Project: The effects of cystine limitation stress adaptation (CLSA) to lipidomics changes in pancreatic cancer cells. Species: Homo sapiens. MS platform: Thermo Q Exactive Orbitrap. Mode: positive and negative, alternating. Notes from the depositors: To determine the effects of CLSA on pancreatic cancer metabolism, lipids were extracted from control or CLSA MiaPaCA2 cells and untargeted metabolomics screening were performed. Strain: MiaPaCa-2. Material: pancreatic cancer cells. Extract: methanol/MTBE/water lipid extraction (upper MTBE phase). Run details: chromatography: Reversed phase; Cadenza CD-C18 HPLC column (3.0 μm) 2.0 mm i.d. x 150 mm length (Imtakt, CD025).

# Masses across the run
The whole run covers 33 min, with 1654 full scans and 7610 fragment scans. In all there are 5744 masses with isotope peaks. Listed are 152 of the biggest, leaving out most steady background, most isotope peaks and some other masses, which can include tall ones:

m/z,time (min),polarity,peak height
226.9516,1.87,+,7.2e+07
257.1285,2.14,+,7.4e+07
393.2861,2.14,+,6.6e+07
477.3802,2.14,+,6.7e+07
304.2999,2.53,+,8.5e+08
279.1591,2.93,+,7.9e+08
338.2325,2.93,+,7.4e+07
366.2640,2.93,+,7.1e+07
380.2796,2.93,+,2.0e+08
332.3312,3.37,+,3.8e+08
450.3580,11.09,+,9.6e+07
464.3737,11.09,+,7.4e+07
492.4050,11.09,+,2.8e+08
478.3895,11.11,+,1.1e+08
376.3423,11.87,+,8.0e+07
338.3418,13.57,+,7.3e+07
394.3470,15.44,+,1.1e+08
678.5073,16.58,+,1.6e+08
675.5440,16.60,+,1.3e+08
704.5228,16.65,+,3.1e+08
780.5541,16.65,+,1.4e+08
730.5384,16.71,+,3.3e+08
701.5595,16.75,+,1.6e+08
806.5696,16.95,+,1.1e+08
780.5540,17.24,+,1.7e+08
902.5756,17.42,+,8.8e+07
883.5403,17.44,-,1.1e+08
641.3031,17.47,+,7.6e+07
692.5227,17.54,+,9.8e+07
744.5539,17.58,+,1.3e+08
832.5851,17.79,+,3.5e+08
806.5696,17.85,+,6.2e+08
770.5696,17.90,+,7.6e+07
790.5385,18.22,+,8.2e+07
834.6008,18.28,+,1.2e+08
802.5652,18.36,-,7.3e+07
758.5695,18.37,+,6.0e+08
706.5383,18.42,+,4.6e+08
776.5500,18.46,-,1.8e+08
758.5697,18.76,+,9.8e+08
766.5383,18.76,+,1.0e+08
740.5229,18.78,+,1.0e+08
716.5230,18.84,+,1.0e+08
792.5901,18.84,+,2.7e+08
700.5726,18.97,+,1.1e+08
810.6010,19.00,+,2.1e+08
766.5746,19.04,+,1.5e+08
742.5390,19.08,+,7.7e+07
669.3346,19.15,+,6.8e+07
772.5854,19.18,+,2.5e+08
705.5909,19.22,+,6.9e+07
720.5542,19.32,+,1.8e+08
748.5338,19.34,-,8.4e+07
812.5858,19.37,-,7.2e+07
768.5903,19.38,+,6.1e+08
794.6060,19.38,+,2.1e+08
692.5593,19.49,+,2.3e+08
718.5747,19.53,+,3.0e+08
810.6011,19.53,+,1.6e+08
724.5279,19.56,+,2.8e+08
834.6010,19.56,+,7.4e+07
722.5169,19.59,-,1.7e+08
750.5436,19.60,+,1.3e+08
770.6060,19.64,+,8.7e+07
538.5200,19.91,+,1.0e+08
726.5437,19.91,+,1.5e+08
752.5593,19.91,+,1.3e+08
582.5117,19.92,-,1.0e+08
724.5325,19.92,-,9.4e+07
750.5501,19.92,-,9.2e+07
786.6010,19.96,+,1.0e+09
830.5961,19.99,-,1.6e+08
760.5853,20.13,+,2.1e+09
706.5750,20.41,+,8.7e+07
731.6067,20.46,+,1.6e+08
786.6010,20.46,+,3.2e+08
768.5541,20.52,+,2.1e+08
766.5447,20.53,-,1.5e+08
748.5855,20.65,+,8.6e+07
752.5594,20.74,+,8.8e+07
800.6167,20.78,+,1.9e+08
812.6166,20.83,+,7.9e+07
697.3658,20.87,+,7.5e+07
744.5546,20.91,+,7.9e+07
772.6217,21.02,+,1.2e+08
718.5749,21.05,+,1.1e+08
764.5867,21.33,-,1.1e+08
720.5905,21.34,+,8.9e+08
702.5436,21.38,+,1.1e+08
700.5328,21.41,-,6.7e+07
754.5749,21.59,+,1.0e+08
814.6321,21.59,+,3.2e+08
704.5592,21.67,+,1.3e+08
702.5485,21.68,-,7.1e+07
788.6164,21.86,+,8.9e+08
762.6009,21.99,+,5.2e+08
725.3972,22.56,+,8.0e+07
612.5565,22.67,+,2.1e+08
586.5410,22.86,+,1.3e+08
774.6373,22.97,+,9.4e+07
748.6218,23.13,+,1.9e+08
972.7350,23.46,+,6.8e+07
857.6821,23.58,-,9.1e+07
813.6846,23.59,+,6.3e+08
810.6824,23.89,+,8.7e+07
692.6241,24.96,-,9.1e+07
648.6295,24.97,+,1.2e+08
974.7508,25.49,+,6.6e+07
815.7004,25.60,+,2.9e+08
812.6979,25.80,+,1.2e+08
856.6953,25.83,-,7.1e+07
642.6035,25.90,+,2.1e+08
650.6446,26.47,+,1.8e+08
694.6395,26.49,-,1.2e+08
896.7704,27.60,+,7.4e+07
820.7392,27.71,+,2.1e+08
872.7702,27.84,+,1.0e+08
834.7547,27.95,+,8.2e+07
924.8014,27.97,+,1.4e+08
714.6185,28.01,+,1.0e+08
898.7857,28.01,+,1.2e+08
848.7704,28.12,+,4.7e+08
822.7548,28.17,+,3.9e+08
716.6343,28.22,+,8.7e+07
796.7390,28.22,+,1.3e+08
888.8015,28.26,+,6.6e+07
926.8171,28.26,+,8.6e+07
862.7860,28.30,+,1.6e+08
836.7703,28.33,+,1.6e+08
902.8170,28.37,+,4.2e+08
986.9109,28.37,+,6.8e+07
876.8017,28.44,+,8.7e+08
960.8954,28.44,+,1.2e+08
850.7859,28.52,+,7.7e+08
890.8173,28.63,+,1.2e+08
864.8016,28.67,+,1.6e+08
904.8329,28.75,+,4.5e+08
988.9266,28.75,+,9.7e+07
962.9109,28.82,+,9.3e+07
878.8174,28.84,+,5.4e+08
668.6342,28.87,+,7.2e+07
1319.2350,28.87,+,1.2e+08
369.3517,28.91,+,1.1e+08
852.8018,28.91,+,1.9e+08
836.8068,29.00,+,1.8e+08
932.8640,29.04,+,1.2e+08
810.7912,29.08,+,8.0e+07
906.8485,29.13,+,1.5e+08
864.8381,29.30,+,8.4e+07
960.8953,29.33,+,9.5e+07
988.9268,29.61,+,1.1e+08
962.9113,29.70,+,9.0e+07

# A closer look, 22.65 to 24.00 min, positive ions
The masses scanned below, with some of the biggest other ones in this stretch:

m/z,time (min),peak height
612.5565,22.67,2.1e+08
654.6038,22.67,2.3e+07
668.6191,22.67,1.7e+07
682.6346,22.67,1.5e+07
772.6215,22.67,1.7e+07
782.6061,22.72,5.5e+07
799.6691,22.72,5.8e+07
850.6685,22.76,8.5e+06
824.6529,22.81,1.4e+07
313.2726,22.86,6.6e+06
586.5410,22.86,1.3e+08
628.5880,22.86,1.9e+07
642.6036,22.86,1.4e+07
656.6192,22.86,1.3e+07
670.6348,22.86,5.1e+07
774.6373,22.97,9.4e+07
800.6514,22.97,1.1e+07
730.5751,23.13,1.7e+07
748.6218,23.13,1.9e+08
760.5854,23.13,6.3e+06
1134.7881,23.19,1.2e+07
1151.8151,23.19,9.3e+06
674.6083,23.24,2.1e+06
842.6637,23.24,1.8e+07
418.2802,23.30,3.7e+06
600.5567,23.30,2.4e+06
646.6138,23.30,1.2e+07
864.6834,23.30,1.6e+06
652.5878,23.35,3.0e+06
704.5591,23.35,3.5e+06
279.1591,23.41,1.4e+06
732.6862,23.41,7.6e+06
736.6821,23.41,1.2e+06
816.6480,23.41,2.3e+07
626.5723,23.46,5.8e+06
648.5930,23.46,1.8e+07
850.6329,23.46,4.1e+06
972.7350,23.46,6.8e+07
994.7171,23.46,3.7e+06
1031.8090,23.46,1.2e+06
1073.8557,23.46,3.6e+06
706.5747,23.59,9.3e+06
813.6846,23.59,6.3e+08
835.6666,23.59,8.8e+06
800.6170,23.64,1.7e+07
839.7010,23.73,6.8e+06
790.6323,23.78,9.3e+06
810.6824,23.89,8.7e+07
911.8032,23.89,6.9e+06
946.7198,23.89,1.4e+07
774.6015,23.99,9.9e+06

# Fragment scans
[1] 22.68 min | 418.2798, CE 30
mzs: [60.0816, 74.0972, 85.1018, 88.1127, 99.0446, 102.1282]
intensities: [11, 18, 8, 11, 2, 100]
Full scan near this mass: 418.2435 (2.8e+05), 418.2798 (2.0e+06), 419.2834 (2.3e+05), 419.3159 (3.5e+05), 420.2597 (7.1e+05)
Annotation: Formula candidates: C21H40NO7+ 0.87. Under C21H40NO7+: assigned ions: 102.1282 C6H16N+, 88.1127 C5H14N+, 85.1018 C6H13+, 74.0972 C4H12N+, 60.0816 C3H10N+.

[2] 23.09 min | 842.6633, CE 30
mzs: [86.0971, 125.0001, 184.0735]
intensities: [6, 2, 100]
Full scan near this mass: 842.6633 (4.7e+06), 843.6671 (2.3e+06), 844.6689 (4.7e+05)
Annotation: Likely formula C48H92NO8P ([M+H]+, ion C48H93NO8P+). (p = 1.00). Class: Glycerophospholipids.
Fragment ions: 86.0971 = C5H12N+; 184.0735 = C5H15NO4P+

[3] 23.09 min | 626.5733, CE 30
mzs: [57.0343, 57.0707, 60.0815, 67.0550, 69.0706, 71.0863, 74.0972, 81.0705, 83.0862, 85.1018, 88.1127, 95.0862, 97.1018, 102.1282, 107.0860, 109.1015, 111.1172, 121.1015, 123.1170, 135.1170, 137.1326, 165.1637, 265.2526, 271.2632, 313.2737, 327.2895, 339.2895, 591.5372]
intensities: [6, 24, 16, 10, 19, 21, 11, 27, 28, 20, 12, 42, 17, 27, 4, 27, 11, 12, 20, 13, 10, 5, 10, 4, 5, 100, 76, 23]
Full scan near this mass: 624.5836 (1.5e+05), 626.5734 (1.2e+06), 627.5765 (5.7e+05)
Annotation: The ion is C38H76NO5+. (p = 1.00). Class: Glycerolipids.
Fragment ions: 57.0343 = C3H5O+; 57.0707 = C4H9+; 67.0550 = C5H7+; 69.0706 = C5H9+; 71.0863 = C5H11+; 81.0705 = C6H9+; 83.0862 = C6H11+; 85.1018 = C6H13+; 95.0862 = C7H11+; 97.1018 = C7H13+; 107.0860 = C8H11+; 109.1015 = C8H13+; 111.1172 = C8H15+; 121.1015 = C9H13+; 123.1170 = C9H15+; 135.1170 = C10H15+; 137.1326 = C10H17+; 165.1637 = C12H21+; 265.2526 = C18H33O+; 271.2632 = C17H35O2+; 313.2737 = C19H37O3+; 327.2895 = C20H39O3+; 339.2895 = C21H39O3+; 591.5372 = C38H71O4+ (loss of H2O + NH3)

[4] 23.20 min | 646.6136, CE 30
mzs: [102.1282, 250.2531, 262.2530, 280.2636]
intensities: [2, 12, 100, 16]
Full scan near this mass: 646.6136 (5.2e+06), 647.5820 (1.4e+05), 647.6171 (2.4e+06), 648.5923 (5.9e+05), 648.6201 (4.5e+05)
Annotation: Likely formula C42H79NO3 ([M+H]+, ion C42H80NO3+). (p = 0.96). Class: Fatty Acyls.
Fragment ions: 250.2531 = C17H32N+; 262.2530 = C18H32N+; 280.2636 = C18H34NO+

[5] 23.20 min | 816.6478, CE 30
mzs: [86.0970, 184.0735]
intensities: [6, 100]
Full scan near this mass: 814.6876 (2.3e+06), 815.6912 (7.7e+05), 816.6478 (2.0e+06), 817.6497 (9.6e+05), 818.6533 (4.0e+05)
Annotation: Likely formula C46H90NO8P ([M+H]+, ion C46H91NO8P+). (p = 1.00). Class: Glycerophospholipids.
Fragment ions: 86.0970 = C5H12N+; 184.0735 = C5H15NO4P+

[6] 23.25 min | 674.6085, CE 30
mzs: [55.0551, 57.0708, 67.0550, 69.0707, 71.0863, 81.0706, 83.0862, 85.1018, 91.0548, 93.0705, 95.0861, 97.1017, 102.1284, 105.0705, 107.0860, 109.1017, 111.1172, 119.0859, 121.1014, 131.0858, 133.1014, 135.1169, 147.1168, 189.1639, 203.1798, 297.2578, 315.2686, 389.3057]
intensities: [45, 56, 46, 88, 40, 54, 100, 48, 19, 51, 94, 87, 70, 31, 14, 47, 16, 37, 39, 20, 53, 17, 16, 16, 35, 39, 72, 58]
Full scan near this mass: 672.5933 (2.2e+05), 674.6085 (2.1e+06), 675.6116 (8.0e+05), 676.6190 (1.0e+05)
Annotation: The ion is C43H80NO4+. (p = 0.96). Class: Glycerolipids.
Fragment ions: 55.0551 = C4H7+; 57.0708 = C4H9+; 67.0550 = C5H7+; 69.0707 = C5H9+; 71.0863 = C5H11+; 81.0706 = C6H9+; 83.0862 = C6H11+; 85.1018 = C6H13+; 91.0548 = C7H7+; 93.0705 = C7H9+; 95.0861 = C7H11+; 97.1017 = C7H13+; 105.0705 = C8H9+; 107.0860 = C8H11+; 109.1017 = C8H13+; 111.1172 = C8H15+; 119.0859 = C9H11+; 121.1014 = C9H13+; 131.0858 = C10H11+; 133.1014 = C10H13+; 135.1169 = C10H15+; 147.1168 = C11H15+; 189.1639 = C14H21+; 203.1798 = C15H23+; 297.2578 = C22H33+; 315.2686 = C22H35O+; 389.3057 = C25H41O3+

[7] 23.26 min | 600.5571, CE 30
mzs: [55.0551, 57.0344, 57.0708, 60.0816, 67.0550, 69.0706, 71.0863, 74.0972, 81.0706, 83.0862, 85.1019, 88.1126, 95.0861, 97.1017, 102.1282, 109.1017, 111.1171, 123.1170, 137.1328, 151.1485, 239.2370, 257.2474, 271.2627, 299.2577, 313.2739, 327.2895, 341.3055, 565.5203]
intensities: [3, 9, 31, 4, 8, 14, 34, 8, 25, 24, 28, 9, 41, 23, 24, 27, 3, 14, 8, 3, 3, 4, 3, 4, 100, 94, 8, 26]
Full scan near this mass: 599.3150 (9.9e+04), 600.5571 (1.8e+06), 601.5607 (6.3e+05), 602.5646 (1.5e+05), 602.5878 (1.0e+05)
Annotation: The ion is C36H74NO5+. (p = 1.00). Class: Glycerolipids.
Fragment ions: 57.0344 = C3H5O+; 57.0708 = C4H9+; 67.0550 = C5H7+; 69.0706 = C5H9+; 71.0863 = C5H11+; 81.0706 = C6H9+; 83.0862 = C6H11+; 85.1019 = C6H13+; 95.0861 = C7H11+; 97.1017 = C7H13+; 109.1017 = C8H13+; 123.1170 = C9H15+; 137.1328 = C10H17+; 299.2577 = C18H35O3+; 313.2739 = C19H37O3+; 327.2895 = C20H39O3+; 341.3055 = C21H41O3+; 565.5203 = C36H69O4+ (loss of H2O + NH3)

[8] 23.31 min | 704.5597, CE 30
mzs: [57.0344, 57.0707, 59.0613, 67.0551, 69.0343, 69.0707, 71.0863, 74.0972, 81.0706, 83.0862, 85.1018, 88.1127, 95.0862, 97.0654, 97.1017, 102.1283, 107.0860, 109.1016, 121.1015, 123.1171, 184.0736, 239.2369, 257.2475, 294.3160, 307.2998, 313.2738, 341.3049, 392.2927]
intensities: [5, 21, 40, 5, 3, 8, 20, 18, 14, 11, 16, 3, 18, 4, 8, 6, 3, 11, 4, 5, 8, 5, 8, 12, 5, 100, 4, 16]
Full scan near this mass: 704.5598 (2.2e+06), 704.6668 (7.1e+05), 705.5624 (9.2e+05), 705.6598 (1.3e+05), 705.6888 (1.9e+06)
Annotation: Lipid PE O-34:1 (C39H78NO7P, [M+H]+); chains and positions are not fixed. (p = 0.95).
Fragment ions: 57.0344 = C3H5O+; 57.0707 = C4H9+; 67.0551 = C5H7+; 69.0707 = C5H9+; 71.0863 = C5H11+; 74.0972 = C4H12N+; 81.0706 = C6H9+; 83.0862 = C6H11+; 85.1018 = C6H13+; 95.0862 = C7H11+; 97.0654 = C6H9O+; 97.1017 = C7H13+; 102.1283 = C6H16N+; 109.1016 = C8H13+; 123.1171 = C9H15+; 184.0736 = C5H15NO4P+; 239.2369 = C16H31O+; 257.2475 = C16H33O2+; 294.3160 = C20H40N+; 307.2998 = C21H39O+; 313.2738 = C19H37O3+; 392.2927 = C20H43NO4P+

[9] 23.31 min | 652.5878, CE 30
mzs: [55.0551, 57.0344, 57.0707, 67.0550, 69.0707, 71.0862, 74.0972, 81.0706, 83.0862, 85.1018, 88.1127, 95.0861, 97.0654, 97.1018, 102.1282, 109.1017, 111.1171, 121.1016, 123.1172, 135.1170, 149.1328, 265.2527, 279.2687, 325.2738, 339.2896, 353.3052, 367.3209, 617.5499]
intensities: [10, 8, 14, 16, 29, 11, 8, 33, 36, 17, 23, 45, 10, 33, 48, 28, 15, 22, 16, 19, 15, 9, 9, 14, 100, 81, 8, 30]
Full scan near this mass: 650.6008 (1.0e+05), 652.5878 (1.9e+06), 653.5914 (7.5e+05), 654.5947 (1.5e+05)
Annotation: The ion is C40H78NO5+. (p = 1.00). Class: Glycerolipids.
Fragment ions: 55.0551 = C4H7+; 57.0344 = C3H5O+; 57.0707 = C4H9+; 67.0550 = C5H7+; 69.0707 = C5H9+; 71.0862 = C5H11+; 81.0706 = C6H9+; 83.0862 = C6H11+; 85.1018 = C6H13+; 95.0861 = C7H11+; 97.0654 = C6H9O+; 97.1018 = C7H13+; 109.1017 = C8H13+; 111.1171 = C8H15+; 121.1016 = C9H13+; 123.1172 = C9H15+; 135.1170 = C10H15+; 149.1328 = C11H17+; 265.2527 = C18H33O+; 279.2687 = C19H35O+; 325.2738 = C20H37O3+; 339.2896 = C21H39O3+; 353.3052 = C22H41O3+; 367.3209 = C23H43O3+; 617.5499 = C40H73O4+ (loss of H2O + NH3)

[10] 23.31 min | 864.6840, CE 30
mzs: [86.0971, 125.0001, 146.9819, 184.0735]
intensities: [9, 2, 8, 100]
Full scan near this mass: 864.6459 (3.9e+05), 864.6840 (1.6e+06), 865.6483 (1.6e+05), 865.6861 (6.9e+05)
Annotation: Ion formula probably C51H95NO7P+.
Fragment ions: 86.0971 = C5H12N+; 184.0735 = C5H15NO4P+

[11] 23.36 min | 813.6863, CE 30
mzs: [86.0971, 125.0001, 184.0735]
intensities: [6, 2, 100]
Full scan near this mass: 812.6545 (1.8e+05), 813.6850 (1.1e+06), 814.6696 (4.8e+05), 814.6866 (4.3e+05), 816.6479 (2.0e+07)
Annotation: Lipid: SM 42:2;O2 (C47H93N2O6P, [M+H]+).
Fragment ions: 86.0971 = C5H12N+; 184.0735 = C5H15NO4P+

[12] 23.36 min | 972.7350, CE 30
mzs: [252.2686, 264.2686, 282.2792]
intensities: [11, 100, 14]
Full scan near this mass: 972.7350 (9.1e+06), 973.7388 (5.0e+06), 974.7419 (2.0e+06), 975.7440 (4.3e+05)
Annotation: Likely formula C54H101NO13 ([M+H]+, ion C54H102NO13+). (p = 0.97). Class: Sphingolipids.
Fragment ions: 252.2686 = C17H34N+; 264.2686 = C18H34N+; 282.2792 = C18H36NO+

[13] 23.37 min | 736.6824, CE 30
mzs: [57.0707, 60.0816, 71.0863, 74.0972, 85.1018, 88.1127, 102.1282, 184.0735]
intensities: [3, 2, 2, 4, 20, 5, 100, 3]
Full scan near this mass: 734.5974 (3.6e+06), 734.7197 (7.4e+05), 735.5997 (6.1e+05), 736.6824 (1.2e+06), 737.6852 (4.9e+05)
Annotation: Formula only (level 4): ion C46H90NO5+; adduct uncertain.
Fragment ions: 85.1018 = C6H13+

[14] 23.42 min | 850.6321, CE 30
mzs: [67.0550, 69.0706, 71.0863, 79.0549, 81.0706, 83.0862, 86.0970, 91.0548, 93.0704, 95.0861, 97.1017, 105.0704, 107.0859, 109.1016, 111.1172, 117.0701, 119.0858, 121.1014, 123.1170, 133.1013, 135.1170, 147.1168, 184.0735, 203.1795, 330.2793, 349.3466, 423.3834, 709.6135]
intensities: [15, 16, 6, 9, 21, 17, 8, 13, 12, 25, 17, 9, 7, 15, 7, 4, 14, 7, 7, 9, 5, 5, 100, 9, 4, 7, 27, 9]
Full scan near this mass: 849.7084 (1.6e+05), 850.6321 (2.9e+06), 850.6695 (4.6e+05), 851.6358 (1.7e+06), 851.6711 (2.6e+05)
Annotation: The ion is C49H89NO8P+. (p = 0.97). Class: Glycerophospholipids.
Fragment ions: 67.0550 = C5H7+; 69.0706 = C5H9+; 71.0863 = C5H11+; 79.0549 = C6H7+; 81.0706 = C6H9+; 83.0862 = C6H11+; 86.0970 = C5H12N+; 91.0548 = C7H7+; 93.0704 = C7H9+; 95.0861 = C7H11+; 97.1017 = C7H13+; 105.0704 = C8H9+; 107.0859 = C8H11+; 109.1016 = C8H13+; 111.1172 = C8H15+; 117.0701 = C9H9+; 119.0858 = C9H11+; 121.1014 = C9H13+; 123.1170 = C9H15+; 133.1013 = C10H13+; 135.1170 = C10H15+; 147.1168 = C11H15+; 184.0735 = C5H15NO4P+; 203.1795 = C15H23+; 330.2793 = C22H36NO+; 349.3466 = C24H45O+; 423.3834 = C27H51O3+; 709.6135 = C47H81O4+

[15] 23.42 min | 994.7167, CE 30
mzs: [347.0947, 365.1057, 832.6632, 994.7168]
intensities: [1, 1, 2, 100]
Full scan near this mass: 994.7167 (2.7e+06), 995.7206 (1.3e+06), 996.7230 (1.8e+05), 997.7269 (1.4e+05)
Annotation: Elutes with scan 12, and together they fit one molecule, C54H101NO13, as [M+H]+ there and [M+Na]+ here. So this ion is probably C54H101NNaO13+.
Fragment ions: 347.0947 = C12H20NaO10+; 365.1057 = C12H22NaO11+; 832.6632 = C48H91NNaO8+; 994.7168 = C54H101NNaO13+ (precursor)

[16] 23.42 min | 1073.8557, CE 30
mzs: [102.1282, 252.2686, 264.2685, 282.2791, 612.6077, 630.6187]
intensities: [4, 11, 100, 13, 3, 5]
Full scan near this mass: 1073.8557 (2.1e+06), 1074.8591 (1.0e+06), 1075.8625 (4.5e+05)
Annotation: Lipid Hex2Cer 48:2;O2 (C60H113NO13, [M+NH4]+); chains and positions are not fixed. (p = 0.92).
Fragment ions: 252.2686 = C17H34N+; 264.2685 = C18H34N+; 282.2791 = C18H36NO+; 630.6187 = C42H80NO2+

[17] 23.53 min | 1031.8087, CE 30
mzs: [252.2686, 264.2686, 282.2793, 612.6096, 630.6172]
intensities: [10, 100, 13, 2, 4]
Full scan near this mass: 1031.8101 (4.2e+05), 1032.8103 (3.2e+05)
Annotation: Lipid Hex2Cer 45:2;O2 (C57H107NO13, [M+NH4]+); chains and positions are not fixed. (p = 0.92).
Fragment ions: 252.2686 = C17H34N+; 264.2686 = C18H34N+; 282.2793 = C18H36NO+

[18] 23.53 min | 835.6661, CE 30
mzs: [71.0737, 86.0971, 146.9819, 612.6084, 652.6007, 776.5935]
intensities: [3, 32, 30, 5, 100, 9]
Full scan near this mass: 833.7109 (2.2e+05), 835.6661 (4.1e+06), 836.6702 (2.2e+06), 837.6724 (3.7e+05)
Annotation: Elutes with scan 11, and the two masses fit one molecule, C47H93N2O6P, as [M+H]+ there and [M+Na]+ here. Lipid SM 42:2;O2 (C47H93N2O6P, [M+Na]+); chains and positions are not fixed. (p = 0.96).
Fragment ions: 86.0971 = C5H12N+; 146.9819 = C2H5NaO4P+; 776.5935 = C44H84NNaO6P+ (loss of C3H9N)

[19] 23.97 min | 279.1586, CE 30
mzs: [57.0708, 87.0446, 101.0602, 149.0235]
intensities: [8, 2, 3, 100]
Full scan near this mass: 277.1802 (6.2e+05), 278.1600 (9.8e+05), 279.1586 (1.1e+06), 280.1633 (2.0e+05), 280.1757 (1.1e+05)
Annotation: Likely formula C16H22O4 ([M+H]+, ion C16H23O4+). (p = 0.96). Class: Benzene and substituted derivatives.
Fragment ions: 57.0708 = C4H9+; 149.0235 = C8H5O3+

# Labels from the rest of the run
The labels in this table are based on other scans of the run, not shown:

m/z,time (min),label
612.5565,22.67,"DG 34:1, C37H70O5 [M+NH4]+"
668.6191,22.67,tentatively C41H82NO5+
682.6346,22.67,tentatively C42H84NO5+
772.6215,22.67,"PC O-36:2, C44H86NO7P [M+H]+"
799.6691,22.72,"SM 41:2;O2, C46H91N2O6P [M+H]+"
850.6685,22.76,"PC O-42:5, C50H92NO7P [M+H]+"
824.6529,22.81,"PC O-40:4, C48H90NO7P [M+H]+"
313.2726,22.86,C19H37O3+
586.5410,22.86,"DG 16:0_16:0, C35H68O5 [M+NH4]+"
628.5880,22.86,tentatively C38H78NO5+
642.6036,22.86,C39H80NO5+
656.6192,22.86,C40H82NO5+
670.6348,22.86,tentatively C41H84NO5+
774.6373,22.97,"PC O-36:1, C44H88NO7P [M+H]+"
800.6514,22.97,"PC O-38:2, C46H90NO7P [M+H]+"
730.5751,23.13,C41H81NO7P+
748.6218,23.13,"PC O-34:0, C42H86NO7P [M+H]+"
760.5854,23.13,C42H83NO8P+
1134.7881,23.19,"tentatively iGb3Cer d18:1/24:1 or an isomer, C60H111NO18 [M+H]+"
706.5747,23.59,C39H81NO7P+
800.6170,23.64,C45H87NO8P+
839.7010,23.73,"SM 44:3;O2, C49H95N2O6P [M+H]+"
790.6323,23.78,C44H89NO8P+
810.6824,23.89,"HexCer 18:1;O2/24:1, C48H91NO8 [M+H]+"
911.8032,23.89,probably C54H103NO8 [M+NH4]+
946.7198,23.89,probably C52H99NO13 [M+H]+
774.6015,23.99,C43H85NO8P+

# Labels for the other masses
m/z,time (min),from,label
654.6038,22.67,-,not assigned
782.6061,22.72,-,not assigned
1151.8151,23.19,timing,probably [M+NH4]+ of the molecule that gives 1134.7881 (tentatively iGb3Cer d18:1/24:1 or an isomer)
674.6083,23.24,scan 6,C43H80NO4+
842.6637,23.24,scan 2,probably C48H92NO8P [M+H]+
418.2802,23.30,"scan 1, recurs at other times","not assigned (perhaps background, or a peak's tail)"
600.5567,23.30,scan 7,C36H74NO5+
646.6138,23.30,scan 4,probably C42H79NO3 [M+H]+
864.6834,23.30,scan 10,tentatively C51H95NO7P+
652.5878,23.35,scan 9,C40H78NO5+
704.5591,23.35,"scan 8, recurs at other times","PE O-34:1, C39H78NO7P [M+H]+ (perhaps background, or a peak's tail)"
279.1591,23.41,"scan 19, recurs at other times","probably C16H22O4 [M+H]+ (perhaps background, or a peak's tail)"
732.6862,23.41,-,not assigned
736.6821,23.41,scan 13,C46H90NO5+
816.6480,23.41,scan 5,probably C46H90NO8P [M+H]+
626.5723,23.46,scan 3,C38H76NO5+
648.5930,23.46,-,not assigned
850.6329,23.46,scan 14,C49H89NO8P+
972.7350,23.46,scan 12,probably C54H101NO13 [M+H]+
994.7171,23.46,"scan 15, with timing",probably [M+Na]+ of the molecule that gives 972.7350 (C54H101NO13)
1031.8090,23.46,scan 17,"Hex2Cer 45:2;O2, C57H107NO13 [M+NH4]+"
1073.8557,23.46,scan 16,"Hex2Cer 48:2;O2, C60H113NO13 [M+NH4]+"
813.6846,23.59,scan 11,"SM 42:2;O2, C47H93N2O6P [M+H]+"
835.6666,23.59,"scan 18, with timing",probably [M+Na]+ of the molecule that gives 813.6846 (SM 42:2;O2)

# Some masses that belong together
- At 23.19 min, 2 masses probably come from one molecule, tentatively iGb3Cer d18:1/24:1 or an isomer (C60H111NO18): 1134.7881 [M+H]+ and 1151.8151 [M+NH4]+.
- At 23.46 min, 2 masses probably come from one molecule, C54H101NO13: 972.7350 [M+H]+ and 994.7171 [M+Na]+.
- At 23.59 min, 2 masses probably come from one molecule, SM 42:2;O2 (C47H93N2O6P): 813.6846 [M+H]+ and 835.6666 [M+Na]+.